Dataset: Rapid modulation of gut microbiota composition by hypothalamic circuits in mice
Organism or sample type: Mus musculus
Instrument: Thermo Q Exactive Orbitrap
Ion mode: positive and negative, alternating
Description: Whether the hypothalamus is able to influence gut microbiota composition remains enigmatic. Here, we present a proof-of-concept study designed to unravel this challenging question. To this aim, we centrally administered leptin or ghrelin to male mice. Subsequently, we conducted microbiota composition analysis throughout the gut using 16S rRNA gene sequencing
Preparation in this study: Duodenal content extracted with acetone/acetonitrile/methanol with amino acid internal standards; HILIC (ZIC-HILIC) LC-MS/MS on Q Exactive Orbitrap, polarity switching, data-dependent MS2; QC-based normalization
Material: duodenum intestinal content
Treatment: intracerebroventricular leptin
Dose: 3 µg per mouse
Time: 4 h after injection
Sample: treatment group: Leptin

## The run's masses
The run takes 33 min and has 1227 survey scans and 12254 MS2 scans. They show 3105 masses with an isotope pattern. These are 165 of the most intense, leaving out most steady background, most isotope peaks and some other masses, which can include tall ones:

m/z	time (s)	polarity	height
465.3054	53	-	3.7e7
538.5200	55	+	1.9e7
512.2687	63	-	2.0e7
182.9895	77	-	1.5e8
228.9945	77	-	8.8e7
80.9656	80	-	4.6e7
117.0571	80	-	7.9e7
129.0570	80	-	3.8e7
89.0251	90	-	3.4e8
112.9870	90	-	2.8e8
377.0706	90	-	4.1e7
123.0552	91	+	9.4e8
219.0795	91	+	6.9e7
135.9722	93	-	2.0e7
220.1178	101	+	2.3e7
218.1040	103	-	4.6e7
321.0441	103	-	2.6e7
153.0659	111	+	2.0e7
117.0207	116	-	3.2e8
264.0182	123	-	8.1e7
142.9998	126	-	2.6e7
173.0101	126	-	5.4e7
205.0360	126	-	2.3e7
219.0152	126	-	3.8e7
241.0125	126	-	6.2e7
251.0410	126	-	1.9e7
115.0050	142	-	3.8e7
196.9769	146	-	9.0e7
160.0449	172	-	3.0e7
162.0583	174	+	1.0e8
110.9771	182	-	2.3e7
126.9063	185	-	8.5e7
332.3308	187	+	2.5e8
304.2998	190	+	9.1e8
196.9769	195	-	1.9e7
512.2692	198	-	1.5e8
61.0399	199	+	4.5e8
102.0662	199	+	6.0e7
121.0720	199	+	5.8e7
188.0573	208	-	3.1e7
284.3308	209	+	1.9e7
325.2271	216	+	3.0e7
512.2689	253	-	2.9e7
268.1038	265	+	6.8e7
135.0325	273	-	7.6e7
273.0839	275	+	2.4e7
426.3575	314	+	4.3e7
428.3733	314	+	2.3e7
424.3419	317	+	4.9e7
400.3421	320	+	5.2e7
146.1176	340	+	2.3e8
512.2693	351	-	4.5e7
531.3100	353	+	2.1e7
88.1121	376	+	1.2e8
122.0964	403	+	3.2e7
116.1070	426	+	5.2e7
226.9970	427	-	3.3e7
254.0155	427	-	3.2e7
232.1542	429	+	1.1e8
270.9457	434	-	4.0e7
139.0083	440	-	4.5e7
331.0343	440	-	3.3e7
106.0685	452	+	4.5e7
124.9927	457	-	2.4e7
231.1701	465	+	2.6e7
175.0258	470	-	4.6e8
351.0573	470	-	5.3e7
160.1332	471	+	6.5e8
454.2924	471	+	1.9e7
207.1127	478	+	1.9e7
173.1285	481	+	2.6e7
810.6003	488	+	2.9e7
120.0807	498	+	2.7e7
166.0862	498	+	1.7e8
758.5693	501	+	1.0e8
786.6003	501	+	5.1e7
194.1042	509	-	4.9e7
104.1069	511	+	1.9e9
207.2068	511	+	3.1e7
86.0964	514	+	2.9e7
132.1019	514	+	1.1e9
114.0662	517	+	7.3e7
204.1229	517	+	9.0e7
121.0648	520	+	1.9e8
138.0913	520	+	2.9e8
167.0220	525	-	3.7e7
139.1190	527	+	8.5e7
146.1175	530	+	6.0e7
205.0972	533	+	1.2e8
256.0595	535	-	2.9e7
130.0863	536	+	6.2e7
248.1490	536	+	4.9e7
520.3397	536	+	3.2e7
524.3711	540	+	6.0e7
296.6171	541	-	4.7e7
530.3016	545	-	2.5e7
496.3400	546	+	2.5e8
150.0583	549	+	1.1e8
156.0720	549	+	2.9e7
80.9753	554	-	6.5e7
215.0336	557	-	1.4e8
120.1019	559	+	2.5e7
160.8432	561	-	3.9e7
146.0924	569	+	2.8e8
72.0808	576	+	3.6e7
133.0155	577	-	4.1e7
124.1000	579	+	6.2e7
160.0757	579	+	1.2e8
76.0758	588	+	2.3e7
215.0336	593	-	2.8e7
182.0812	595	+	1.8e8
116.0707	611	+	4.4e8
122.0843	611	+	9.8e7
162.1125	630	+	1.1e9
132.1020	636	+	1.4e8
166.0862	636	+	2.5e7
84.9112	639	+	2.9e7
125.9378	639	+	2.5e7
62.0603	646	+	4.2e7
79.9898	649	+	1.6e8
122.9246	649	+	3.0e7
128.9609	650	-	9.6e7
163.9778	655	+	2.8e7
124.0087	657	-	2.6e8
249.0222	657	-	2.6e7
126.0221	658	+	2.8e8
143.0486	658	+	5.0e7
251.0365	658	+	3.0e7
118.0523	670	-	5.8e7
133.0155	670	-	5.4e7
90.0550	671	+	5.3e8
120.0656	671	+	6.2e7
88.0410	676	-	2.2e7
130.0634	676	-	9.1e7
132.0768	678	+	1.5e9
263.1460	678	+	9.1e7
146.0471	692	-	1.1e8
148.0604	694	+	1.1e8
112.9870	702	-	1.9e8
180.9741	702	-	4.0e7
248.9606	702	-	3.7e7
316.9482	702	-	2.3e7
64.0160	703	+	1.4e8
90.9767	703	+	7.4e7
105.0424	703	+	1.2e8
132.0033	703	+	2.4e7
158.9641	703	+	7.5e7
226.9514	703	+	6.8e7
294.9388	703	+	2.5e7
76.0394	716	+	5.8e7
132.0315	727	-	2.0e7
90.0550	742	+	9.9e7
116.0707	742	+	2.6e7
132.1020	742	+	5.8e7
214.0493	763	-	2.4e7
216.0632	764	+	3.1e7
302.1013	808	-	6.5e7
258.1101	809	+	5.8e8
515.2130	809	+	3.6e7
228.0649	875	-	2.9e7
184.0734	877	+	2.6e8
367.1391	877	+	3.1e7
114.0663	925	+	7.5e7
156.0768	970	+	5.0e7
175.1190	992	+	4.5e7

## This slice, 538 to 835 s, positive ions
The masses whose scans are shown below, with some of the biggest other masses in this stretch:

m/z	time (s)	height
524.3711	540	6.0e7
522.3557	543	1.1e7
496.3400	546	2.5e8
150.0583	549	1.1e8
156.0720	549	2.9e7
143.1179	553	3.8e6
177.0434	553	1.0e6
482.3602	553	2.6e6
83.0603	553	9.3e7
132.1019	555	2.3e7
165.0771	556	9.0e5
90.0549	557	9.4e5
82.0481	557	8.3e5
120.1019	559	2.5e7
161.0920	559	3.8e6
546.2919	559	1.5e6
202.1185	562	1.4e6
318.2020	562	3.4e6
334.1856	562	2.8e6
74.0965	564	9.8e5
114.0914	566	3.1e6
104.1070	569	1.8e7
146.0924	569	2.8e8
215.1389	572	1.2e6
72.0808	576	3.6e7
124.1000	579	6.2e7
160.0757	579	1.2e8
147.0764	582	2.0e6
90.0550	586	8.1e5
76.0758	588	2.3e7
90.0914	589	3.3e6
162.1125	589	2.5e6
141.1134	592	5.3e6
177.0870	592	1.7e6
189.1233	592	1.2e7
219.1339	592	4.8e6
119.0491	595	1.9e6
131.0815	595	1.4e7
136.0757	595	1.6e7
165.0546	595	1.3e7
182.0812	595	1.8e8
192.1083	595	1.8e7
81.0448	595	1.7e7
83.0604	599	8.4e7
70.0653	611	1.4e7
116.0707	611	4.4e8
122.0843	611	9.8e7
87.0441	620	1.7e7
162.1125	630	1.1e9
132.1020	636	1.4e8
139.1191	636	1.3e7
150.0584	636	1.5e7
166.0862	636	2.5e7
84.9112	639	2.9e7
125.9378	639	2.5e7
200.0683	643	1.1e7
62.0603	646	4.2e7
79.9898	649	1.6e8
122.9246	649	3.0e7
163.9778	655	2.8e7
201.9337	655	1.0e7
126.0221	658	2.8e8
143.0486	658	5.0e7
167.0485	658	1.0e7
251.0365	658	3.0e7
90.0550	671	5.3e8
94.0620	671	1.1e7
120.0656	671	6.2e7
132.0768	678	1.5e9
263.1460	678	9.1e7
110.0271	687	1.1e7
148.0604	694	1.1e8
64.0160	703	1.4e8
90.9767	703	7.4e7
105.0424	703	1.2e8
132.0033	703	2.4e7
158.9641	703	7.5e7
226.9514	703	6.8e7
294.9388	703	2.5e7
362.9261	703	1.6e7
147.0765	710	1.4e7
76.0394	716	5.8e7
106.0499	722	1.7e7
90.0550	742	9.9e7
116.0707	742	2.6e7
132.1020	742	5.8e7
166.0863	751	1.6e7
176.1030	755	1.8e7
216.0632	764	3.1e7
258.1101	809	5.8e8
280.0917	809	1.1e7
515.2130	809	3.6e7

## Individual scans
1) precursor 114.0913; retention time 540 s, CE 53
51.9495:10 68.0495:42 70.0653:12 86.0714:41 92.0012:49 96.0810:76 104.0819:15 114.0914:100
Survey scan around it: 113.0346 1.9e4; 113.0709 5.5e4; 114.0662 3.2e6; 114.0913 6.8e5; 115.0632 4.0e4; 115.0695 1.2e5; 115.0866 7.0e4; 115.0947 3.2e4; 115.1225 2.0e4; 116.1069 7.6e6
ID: The ion is C6H12NO+.
Assigned peaks:
114.0914: C6H12NO+ precursor
96.0810: C6H10N+
70.0653: C4H8N+
68.0495: C4H6N+

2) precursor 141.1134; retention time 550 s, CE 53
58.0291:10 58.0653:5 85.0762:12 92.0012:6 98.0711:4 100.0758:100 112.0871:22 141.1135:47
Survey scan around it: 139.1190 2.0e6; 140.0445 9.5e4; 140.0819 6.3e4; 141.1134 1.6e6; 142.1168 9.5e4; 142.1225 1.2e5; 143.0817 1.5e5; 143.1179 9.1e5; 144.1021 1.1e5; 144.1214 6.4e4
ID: The ion is C6H13N4+.

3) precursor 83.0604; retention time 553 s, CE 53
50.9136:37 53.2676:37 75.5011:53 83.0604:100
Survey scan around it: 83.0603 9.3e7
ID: The ion is C4H7N2+. A better scan would help confirm this. Much of the strong signal is not assigned to this ion.

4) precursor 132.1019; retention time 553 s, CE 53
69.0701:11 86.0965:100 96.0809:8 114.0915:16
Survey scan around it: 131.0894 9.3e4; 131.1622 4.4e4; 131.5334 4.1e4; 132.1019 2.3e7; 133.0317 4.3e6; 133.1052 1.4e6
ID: [M+H]+ of C6H13NO2; a weak lead is Isoleucine, CCC(C)C(N)C(=O)O or something close to it. Class: Carboxylic acids and derivatives.
Assigned peaks:
114.0915: C6H12NO+
96.0809: C6H10N+
86.0965: C5H12N+
69.0701: C5H9+
Structure candidates for C6H13NO2 [M+H]+, most likely first:
Isoleucine, CCC(C)C(N)C(=O)O 26%
Leucine, CC(C)CC(N)C(=O)O 9%
Norleucine, CCCCC(N)C(=O)O 3%
none of these 62%

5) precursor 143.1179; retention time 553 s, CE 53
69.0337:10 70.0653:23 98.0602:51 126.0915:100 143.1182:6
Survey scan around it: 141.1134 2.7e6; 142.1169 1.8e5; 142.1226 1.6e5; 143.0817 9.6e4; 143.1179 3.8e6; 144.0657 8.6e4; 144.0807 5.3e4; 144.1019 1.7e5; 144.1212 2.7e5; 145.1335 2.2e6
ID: [M+H]+ of C7H14N2O, probably 1-(3-aminopropyl)pyrrolidin-2-one, NCCCN1CCCC1=O. Class: Pyrrolidines.
Assigned peaks:
143.1182: C7H15N2O+ precursor
126.0915: C7H12NO+
98.0602: C5H8NO+
70.0653: C4H8N+ pyrrolinium (proline/pyrrolidine immonium)
69.0337: C4H5O+
Structure candidates for C7H14N2O [M+H]+, most likely first:
1-(3-aminopropyl)pyrrolidin-2-one, NCCCN1CCCC1=O 77%
none of these 23%

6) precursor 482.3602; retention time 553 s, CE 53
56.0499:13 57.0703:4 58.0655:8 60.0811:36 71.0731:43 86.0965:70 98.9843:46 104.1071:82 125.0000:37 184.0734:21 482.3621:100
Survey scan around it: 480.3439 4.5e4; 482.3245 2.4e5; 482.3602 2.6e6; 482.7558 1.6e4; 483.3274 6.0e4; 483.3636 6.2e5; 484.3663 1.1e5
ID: Ion C24H53NO6P+, likely [M+H]+ of C24H52NO6P; structure open. Class: Glycerophospholipids.
Assigned peaks:
482.3621: C24H53NO6P+ precursor
184.0734: C5H15NO4P+
125.0000: C2H6O4P+
104.1071: C5H14NO+
98.9843: H4O4P+
86.0965: C5H12N+
60.0811: C3H10N+
58.0655: C3H8N+
57.0703: C4H9+
56.0499: C3H6N+

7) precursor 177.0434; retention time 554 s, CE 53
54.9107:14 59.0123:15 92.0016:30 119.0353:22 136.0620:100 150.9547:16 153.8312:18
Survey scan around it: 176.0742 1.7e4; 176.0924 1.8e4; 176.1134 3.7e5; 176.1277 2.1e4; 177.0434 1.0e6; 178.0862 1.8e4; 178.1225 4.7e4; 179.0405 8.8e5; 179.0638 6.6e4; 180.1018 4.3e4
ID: No confident match or formula.

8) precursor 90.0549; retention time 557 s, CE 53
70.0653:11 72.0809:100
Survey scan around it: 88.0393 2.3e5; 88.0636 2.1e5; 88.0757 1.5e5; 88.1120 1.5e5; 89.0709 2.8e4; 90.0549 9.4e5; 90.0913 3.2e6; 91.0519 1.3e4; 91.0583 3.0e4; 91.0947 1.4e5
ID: The ion is C3H8NO2+. Much of the strong signal is not assigned to this ion. The spectrum may be mixed.

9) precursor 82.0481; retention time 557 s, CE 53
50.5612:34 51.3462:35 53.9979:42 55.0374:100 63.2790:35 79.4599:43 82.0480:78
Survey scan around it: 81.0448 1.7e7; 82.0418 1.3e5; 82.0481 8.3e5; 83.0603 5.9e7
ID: The ion is C4H5N2+. The selected precursor is its M+1 isotope peak.

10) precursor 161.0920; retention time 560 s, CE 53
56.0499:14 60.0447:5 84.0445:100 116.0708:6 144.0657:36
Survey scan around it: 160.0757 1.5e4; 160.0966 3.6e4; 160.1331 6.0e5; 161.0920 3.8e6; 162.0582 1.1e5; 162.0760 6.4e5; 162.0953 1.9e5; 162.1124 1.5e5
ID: [M+H]+ of C6H12N2O3; best candidate, uncertain: Methyl 2,5-diamino-5-oxopentanoate, COC(=O)C(N)CCC(N)=O. Class: Carboxylic acids and derivatives.
Assigned peaks:
144.0657: C6H10NO3+
116.0708: C5H10NO2+
84.0445: C4H6NO+
60.0447: C2H6NO+
56.0499: C3H6N+
Structure candidates for C6H12N2O3 [M+H]+, most likely first:
Methyl 2,5-diamino-5-oxopentanoate, COC(=O)C(N)CCC(N)=O 63%
none of these 37%

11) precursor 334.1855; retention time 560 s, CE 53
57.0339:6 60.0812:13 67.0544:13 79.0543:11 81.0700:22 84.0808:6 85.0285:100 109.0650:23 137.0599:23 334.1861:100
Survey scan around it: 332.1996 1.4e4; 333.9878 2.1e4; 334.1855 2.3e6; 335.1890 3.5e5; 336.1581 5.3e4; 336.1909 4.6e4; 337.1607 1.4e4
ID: Tentatively the lipid CAR 8:1;O3 (C15H27NO7, [M+H]+).
Assigned peaks:
334.1861: C15H28NO7+ precursor
137.0599: C8H9O2+
109.0650: C7H9O+
85.0285: C4H5O2+
84.0808: C5H10N+
81.0700: C6H9+
79.0543: C6H7+
67.0544: C5H7+
60.0812: C3H10N+
57.0339: C3H5O+

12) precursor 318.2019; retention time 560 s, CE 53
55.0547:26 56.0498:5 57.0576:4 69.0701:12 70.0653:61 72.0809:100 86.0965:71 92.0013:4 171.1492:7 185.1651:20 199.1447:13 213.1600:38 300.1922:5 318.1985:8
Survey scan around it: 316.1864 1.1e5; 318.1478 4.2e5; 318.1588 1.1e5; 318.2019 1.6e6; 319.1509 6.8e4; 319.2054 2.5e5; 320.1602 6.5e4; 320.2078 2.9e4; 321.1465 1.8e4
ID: [M+H]+ of C14H27N3O5; a weak lead is Ile-Ser-Val, CCC(C)C(N)C(=O)NC(CO)C(=O)NC(C(=O)O)C(C)C or something close to it. Class: Polypeptides.
Assigned peaks:
300.1922: C14H26N3O4+
213.1600: C11H21N2O2+
199.1447: C10H19N2O2+
185.1651: C10H21N2O+
171.1492: C9H19N2O+
86.0965: C5H12N+
72.0809: C4H10N+
70.0653: C4H8N+
69.0701: C5H9+
56.0498: C3H6N+
55.0547: C4H7+

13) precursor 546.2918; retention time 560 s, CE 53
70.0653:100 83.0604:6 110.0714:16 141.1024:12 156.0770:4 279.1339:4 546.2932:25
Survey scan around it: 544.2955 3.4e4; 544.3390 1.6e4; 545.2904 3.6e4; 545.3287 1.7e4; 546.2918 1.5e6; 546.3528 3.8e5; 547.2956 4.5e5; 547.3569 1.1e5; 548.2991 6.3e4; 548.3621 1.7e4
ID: Small ions: 141.1024 C7H13N2O+, 110.0714 C5H8N3+, 83.0604 C4H7N2+, 70.0653 C4H8N+. Candidate ion formulas, none certain: C27H40N5O7+ 0.40.

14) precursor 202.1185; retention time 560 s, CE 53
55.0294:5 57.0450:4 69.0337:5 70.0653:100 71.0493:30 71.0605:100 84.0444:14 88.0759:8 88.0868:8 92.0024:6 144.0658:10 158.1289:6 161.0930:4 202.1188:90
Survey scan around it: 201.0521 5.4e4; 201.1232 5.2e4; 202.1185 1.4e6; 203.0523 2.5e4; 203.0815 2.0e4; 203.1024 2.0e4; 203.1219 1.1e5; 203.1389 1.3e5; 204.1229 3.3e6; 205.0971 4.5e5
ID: [M+H]+ of C8H15N3O3; best candidate, uncertain: 2-Oxo-5-(3,3-dimethylguanidine-1-yl)pentanoic acid, CN(C)C(N)=NCCCC(=O)C(=O)O. Class: Carboxylic acids and derivatives.
Assigned peaks:
202.1188: C8H16N3O3+ precursor
161.0930: C6H13N2O3+
158.1289: C7H16N3O+
144.0658: C6H10NO3+
88.0868: C3H10N3+
88.0759: C4H10NO+
84.0444: C4H6NO+
71.0605: C3H7N2+
71.0493: C4H7O+
70.0653: C4H8N+
69.0337: C4H5O+
57.0450: C2H5N2+
55.0294: C2H3N2+
Structure candidates for C8H15N3O3 [M+H]+, most likely first:
2-Oxo-5-(3,3-dimethylguanidine-1-yl)pentanoic acid, CN(C)C(N)=NCCCC(=O)C(=O)O 59%
5-(3,3'-dimethylguanidino)-2-oxopentanoate, CN=C(NC)NCCCC(=O)C(=O)O 33%
none of these 8%

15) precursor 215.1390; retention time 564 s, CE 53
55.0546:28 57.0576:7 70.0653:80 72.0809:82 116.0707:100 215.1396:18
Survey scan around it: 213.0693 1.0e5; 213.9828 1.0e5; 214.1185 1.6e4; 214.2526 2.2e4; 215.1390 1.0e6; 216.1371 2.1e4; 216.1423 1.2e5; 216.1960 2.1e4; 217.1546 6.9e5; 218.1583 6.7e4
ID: [M+H]+ of C10H18N2O3; a weak lead is Valylproline, CC(C)C(N)C(=O)N1CCCC1C(=O)O or something close to it. Class: Carboxylic acids and derivatives.
Assigned peaks:
215.1396: C10H19N2O3+ precursor
116.0707: C5H10NO2+
72.0809: C4H10N+
70.0653: C4H8N+
55.0546: C4H7+

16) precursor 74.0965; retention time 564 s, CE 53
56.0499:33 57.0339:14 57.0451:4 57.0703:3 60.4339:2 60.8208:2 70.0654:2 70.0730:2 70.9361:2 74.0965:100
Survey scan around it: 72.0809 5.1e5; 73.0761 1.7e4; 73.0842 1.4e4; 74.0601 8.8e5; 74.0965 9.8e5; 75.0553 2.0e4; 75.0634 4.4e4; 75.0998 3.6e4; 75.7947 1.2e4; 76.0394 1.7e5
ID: Best ion formula, uncertain: C4H12N+.

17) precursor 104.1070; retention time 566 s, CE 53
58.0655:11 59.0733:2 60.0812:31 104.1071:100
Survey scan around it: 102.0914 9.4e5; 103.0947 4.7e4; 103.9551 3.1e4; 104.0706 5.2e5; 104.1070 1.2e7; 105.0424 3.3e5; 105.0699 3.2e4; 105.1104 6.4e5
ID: [M]+ of C5H14NO; best candidate, uncertain: Choline, C[N+](C)(C)CCO. Class: Organonitrogen compounds.
Assigned peaks:
104.1071: C5H14NO+ precursor
60.0812: C3H10N+
58.0655: C3H8N+
Structure candidates for C5H14NO [M]+, most likely first:
Choline, C[N+](C)(C)CCO 66%
none of these 34%

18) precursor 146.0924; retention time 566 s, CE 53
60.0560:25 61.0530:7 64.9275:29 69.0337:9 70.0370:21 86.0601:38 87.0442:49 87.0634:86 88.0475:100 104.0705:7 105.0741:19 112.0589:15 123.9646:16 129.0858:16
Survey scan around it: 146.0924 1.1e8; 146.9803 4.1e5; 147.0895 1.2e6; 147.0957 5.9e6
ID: Ion C5H12N3O2+, likely [M+H]+ of C5H11N3O2; structure open. Much of the strong signal is not assigned to this ion.

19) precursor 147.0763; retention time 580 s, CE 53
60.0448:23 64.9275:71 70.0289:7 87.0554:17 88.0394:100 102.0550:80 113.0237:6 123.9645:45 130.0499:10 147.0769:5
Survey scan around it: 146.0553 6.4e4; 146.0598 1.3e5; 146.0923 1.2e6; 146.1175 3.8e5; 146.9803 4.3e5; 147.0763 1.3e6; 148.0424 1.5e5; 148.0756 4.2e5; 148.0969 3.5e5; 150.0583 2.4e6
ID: [M+H]+ of C5H10N2O3; best candidate, uncertain: Asparagine methyl ester, COC(=O)C(N)CC(N)=O. Class: Carboxylic acids and derivatives.
Assigned peaks:
147.0769: C5H11N2O3+ precursor
130.0499: C5H8NO3+
102.0550: C4H8NO2+
88.0394: C3H6NO2+
87.0554: C3H7N2O+
70.0289: C3H4NO+
60.0448: C2H6NO+
Structure candidates for C5H10N2O3 [M+H]+, most likely first:
Asparagine methyl ester, COC(=O)C(N)CC(N)=O 61%
none of these 39%

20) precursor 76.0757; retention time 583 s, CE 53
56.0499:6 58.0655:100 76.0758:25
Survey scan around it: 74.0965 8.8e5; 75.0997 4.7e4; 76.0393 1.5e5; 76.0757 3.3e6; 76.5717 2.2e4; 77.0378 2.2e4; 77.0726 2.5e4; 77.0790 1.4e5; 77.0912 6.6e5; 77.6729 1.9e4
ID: [M+H]+ of C3H9NO, probably N-Methylethanolamine, CNCCO. Class: Organonitrogen compounds.
Assigned peaks:
76.0758: C3H10NO+ precursor
58.0655: C3H8N+
Structure candidates for C3H9NO [M+H]+, most likely first:
N-Methylethanolamine, CNCCO 74%
Trimethylamine N-oxide, C[N+](C)(C)[O-] 4%
none of these 22%

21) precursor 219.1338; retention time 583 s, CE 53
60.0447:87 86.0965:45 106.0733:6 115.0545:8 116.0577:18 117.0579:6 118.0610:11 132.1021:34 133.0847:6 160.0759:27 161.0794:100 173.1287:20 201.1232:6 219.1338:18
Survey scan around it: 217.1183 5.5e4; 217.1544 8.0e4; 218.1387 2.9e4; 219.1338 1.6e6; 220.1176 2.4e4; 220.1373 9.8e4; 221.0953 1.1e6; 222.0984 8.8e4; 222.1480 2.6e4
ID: The ion is C9H19N2O4+. Class: Carboxylic acids and derivatives.
Assigned peaks:
219.1338: C9H19N2O4+ precursor
201.1232: C9H17N2O3+
173.1287: C8H17N2O2+
132.1021: C6H14NO2+
86.0965: C5H12N+
60.0447: C2H6NO+

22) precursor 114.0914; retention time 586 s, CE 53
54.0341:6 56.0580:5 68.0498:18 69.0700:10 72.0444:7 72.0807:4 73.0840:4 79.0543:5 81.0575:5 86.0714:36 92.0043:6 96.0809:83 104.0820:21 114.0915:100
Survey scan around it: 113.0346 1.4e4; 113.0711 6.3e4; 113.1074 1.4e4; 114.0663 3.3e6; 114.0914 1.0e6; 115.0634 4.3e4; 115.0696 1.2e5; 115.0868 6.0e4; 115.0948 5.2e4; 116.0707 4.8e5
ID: Ion C6H12NO+, likely [M+H]+ of C6H11NO; structure open. The spectrum may be mixed.
Assigned peaks:
114.0915: C6H12NO+ precursor
96.0809: C6H10N+
79.0543: C6H7+
72.0807: C4H10N+
72.0444: C3H6NO+
69.0700: C5H9+
68.0498: C4H6N+
54.0341: C3H4N+
Structure candidates for C6H11NO [M+H]+, most likely first:
Caprolactam, OC1=NCCCCC1 25%
Cyclohexanone oxime, ON=C1CCCCC1 4%
none of these 71%

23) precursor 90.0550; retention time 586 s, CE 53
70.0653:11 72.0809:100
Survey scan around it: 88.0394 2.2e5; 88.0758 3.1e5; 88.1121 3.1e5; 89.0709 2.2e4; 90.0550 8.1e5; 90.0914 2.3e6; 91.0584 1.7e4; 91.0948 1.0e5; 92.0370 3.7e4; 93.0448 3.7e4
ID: The ion is C3H8NO2+. Much of the strong signal is not assigned to this ion. The spectrum may be mixed.

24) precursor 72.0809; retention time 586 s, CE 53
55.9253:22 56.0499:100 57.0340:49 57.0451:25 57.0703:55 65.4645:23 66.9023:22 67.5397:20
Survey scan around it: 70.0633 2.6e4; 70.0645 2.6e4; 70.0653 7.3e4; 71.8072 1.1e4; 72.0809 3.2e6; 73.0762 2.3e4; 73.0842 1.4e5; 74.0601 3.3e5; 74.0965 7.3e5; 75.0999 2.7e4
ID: Ion C4H10N+, likely [M+H]+ of C4H9N; structure open. Much of the strong signal is not assigned to this ion.

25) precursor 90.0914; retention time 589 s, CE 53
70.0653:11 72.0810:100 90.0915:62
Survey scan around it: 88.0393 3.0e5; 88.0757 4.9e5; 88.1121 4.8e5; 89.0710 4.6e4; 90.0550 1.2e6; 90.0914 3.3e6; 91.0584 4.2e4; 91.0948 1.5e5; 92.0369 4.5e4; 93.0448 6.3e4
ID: [M+H]+ of C4H11NO, probably Dimethylethanolamine, CN(C)CCO. Class: Organonitrogen compounds.
Assigned peaks:
90.0915: C4H12NO+ precursor
72.0810: C4H10N+
Structure candidates for C4H11NO [M+H]+, most likely first:
Dimethylethanolamine, CN(C)CCO 77%
none of these 23%

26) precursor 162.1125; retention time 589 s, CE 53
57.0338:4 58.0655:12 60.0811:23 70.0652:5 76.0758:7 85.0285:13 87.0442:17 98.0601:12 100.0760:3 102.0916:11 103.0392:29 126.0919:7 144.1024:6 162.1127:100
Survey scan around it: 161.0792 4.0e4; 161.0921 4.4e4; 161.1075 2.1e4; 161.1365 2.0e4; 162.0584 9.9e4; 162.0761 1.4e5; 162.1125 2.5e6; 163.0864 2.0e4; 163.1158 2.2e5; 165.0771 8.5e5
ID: The ion is C7H16NO3+. Class: Organonitrogen compounds. A better scan would help confirm this.
Assigned peaks:
162.1127: C7H16NO3+ precursor
144.1024: C7H14NO2+
126.0919: C7H12NO+
103.0392: C4H7O3+
102.0916: C5H12NO+
100.0760: C5H10NO+
98.0601: C5H8NO+
87.0442: C4H7O2+
85.0285: C4H5O2+
76.0758: C3H10NO+
70.0652: C4H8N+
60.0811: C3H10N+
58.0655: C3H8N+
57.0338: C3H5O+

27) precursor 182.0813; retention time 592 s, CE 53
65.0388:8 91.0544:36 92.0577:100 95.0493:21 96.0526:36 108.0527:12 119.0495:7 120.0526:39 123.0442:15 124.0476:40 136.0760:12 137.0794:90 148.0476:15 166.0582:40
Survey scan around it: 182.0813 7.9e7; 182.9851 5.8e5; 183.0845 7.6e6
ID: The ion is C9H12NO3+. Much of the strong signal is not assigned to this ion.

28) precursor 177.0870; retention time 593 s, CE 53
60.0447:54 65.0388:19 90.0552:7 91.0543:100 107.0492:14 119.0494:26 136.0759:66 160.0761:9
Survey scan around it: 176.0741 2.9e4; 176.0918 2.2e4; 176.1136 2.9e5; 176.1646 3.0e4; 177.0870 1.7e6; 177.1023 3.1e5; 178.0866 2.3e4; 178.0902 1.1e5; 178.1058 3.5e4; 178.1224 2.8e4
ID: The ion is C6H13N2O4+. Possibly formed in the source. Much of the strong signal is not assigned to this ion.

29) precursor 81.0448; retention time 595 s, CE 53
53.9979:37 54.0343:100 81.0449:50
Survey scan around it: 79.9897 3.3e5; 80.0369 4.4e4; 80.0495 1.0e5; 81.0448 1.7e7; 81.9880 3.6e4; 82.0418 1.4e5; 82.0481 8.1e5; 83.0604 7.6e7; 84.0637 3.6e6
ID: Ion C4H5N2+, likely [M+H]+ of C4H4N2; structure open.
Assigned peaks:
81.0449: C4H5N2+ precursor
54.0343: C3H4N+

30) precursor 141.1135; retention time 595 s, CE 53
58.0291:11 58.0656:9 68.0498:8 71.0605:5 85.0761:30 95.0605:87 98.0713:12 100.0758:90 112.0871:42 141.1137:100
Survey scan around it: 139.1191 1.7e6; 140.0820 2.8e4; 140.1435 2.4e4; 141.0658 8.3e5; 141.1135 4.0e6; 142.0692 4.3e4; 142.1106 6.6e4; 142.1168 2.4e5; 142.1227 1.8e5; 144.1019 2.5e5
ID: The ion is C6H13N4+. Class: Diazinanes.
Assigned peaks:
141.1137: C6H13N4+ precursor
112.0871: C5H10N3+
98.0713: C4H8N3+
95.0605: C5H7N2+
85.0761: C4H9N2+
71.0605: C3H7N2+
68.0498: C4H6N+
58.0656: C3H8N+

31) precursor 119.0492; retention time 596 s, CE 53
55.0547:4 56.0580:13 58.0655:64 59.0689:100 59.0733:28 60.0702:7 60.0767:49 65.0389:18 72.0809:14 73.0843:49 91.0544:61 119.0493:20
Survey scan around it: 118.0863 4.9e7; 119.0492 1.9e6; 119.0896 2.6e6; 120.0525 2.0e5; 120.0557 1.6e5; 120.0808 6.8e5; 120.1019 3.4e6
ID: The ion is C8H7O+. A better scan would help confirm this. The spectrum may be mixed.

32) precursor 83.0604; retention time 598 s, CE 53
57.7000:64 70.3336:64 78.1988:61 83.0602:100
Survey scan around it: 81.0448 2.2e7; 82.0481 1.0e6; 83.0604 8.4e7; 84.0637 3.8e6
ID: The ion is C4H7N2+. A better scan would help confirm this. Much of the strong signal is not assigned to this ion.

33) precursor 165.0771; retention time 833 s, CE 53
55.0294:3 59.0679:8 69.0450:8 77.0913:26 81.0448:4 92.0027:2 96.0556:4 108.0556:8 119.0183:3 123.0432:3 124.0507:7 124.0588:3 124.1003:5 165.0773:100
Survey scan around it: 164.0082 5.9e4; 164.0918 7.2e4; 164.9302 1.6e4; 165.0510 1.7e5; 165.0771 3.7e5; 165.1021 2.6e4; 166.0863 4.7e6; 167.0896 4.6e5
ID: Ion C7H9N4O+, likely [M+H]+ of C7H8N4O; structure open.

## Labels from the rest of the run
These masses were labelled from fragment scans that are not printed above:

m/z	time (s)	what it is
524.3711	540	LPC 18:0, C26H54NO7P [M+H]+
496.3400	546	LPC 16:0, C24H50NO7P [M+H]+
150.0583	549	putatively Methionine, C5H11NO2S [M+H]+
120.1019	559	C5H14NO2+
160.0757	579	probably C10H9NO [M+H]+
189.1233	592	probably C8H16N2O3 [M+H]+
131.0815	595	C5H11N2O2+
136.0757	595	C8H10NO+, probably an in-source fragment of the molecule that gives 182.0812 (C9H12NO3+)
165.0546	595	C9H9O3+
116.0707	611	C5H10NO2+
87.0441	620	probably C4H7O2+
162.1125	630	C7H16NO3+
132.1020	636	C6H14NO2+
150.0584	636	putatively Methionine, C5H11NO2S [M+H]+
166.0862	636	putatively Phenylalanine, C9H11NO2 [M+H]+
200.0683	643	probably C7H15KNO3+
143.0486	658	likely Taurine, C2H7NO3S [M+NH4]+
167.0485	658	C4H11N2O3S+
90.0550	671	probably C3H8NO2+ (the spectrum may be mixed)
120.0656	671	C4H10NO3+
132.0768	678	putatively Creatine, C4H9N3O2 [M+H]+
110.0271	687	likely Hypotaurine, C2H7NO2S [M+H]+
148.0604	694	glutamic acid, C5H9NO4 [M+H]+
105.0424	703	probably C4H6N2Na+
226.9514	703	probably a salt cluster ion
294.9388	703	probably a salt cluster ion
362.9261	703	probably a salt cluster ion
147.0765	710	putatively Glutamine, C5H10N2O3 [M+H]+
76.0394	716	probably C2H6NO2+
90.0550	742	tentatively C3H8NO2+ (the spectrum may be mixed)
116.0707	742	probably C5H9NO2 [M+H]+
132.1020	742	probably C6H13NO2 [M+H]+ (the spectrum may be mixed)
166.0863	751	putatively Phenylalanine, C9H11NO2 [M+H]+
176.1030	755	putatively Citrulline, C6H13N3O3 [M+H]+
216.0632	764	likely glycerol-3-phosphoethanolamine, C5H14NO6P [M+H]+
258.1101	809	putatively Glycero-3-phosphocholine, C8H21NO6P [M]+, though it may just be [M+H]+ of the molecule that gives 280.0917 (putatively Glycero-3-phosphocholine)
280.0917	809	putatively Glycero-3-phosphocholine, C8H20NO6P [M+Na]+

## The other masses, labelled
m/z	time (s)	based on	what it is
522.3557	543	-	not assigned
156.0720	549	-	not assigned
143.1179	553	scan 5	likely 1-(3-aminopropyl)pyrrolidin-2-one, C7H14N2O [M+H]+
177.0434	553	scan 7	not assigned
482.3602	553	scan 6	probably C24H52NO6P [M+H]+
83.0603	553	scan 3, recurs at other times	probably C4H7N2+ (the spectrum may be mixed) (perhaps background, or a peak's tail)
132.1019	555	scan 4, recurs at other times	tentatively Isoleucine or an isomer, C6H13NO2 [M+H]+ (perhaps background, or a peak's tail)
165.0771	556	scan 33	probably C7H8N4O [M+H]+
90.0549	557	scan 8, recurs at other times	probably C3H8NO2+ (the spectrum may be mixed) (perhaps background, or a peak's tail)
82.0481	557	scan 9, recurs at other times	perhaps an isotope peak of C4H5N2+ (perhaps background, or a peak's tail)
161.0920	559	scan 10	tentatively Methyl 2,5-diamino-5-oxopentanoate, C6H12N2O3 [M+H]+
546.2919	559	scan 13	not assigned
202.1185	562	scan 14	tentatively 2-Oxo-5-(3,3-dimethylguanidine-1-yl)pentanoic acid, C8H15N3O3 [M+H]+
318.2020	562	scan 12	tentatively Ile-Ser-Val or an isomer, C14H27N3O5 [M+H]+
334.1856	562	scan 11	tentatively CAR 8:1;O3, C15H27NO7 [M+H]+
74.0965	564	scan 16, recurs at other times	tentatively C4H12N+ (perhaps background, or a peak's tail)
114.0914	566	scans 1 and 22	probably C6H11NO [M+H]+ (the spectrum may be mixed)
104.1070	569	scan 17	tentatively Choline, C5H14NO [M]+
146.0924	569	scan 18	probably C5H11N3O2 [M+H]+ (the spectrum may be mixed)
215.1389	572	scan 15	tentatively Valylproline or an isomer, C10H18N2O3 [M+H]+
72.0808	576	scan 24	probably C4H9N [M+H]+ (the spectrum may be mixed)
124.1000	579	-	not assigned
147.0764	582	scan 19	tentatively Asparagine methyl ester, C5H10N2O3 [M+H]+
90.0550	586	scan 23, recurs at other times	probably C3H8NO2+ (the spectrum may be mixed) (perhaps background, or a peak's tail)
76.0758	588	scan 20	likely N-Methylethanolamine, C3H9NO [M+H]+
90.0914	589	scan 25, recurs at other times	likely Dimethylethanolamine, C4H11NO [M+H]+ (perhaps background, or a peak's tail)
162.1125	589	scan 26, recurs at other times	probably C7H16NO3+ (perhaps background, or a peak's tail)
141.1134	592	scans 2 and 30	probably C6H13N4+
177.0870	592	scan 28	probably C6H13N2O4+ (the spectrum may be mixed)
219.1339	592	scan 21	C9H19N2O4+
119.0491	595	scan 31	probably C8H7O+ (the spectrum may be mixed)
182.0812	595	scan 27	probably C9H12NO3+ (the spectrum may be mixed)
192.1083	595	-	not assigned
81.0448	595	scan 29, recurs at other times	probably C4H4N2 [M+H]+ (perhaps background, or a peak's tail)
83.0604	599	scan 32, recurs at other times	probably C4H7N2+ (the spectrum may be mixed) (perhaps background, or a peak's tail)
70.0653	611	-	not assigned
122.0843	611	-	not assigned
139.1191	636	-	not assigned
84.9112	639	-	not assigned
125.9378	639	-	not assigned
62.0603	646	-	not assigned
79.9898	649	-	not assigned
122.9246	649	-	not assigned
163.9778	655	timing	probably [M+K]+ of the molecule that gives 143.0486 (likely Taurine)
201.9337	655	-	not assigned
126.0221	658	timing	probably [M+H]+ of the molecule that gives 143.0486 (likely Taurine)
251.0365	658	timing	probably [2M+H]+ of the molecule that gives 143.0486 (likely Taurine)
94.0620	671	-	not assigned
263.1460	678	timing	probably [2M+H]+ of the molecule that gives 132.0768 (putatively Creatine)
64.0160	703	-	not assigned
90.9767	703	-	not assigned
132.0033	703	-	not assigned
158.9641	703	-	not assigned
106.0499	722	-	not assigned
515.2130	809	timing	probably [2M+H]+ of the molecule that gives 280.0917 (putatively Glycero-3-phosphocholine)

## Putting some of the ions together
- At 658 s, 4 masses probably come from one molecule, likely Taurine (C2H7NO3S): 143.0486 [M+NH4]+, 126.0221 [M+H]+, 163.9778 [M+K]+ and 251.0365 [2M+H]+.
- At 678 s, 2 masses probably come from one molecule, putatively Creatine (C4H9N3O2): 132.0768 [M+H]+ and 263.1460 [2M+H]+.
- At 809 s, 2 masses probably come from one molecule, putatively Glycero-3-phosphocholine (C8H20NO6P): 280.0917 [M+Na]+ and 515.2130 [2M+H]+.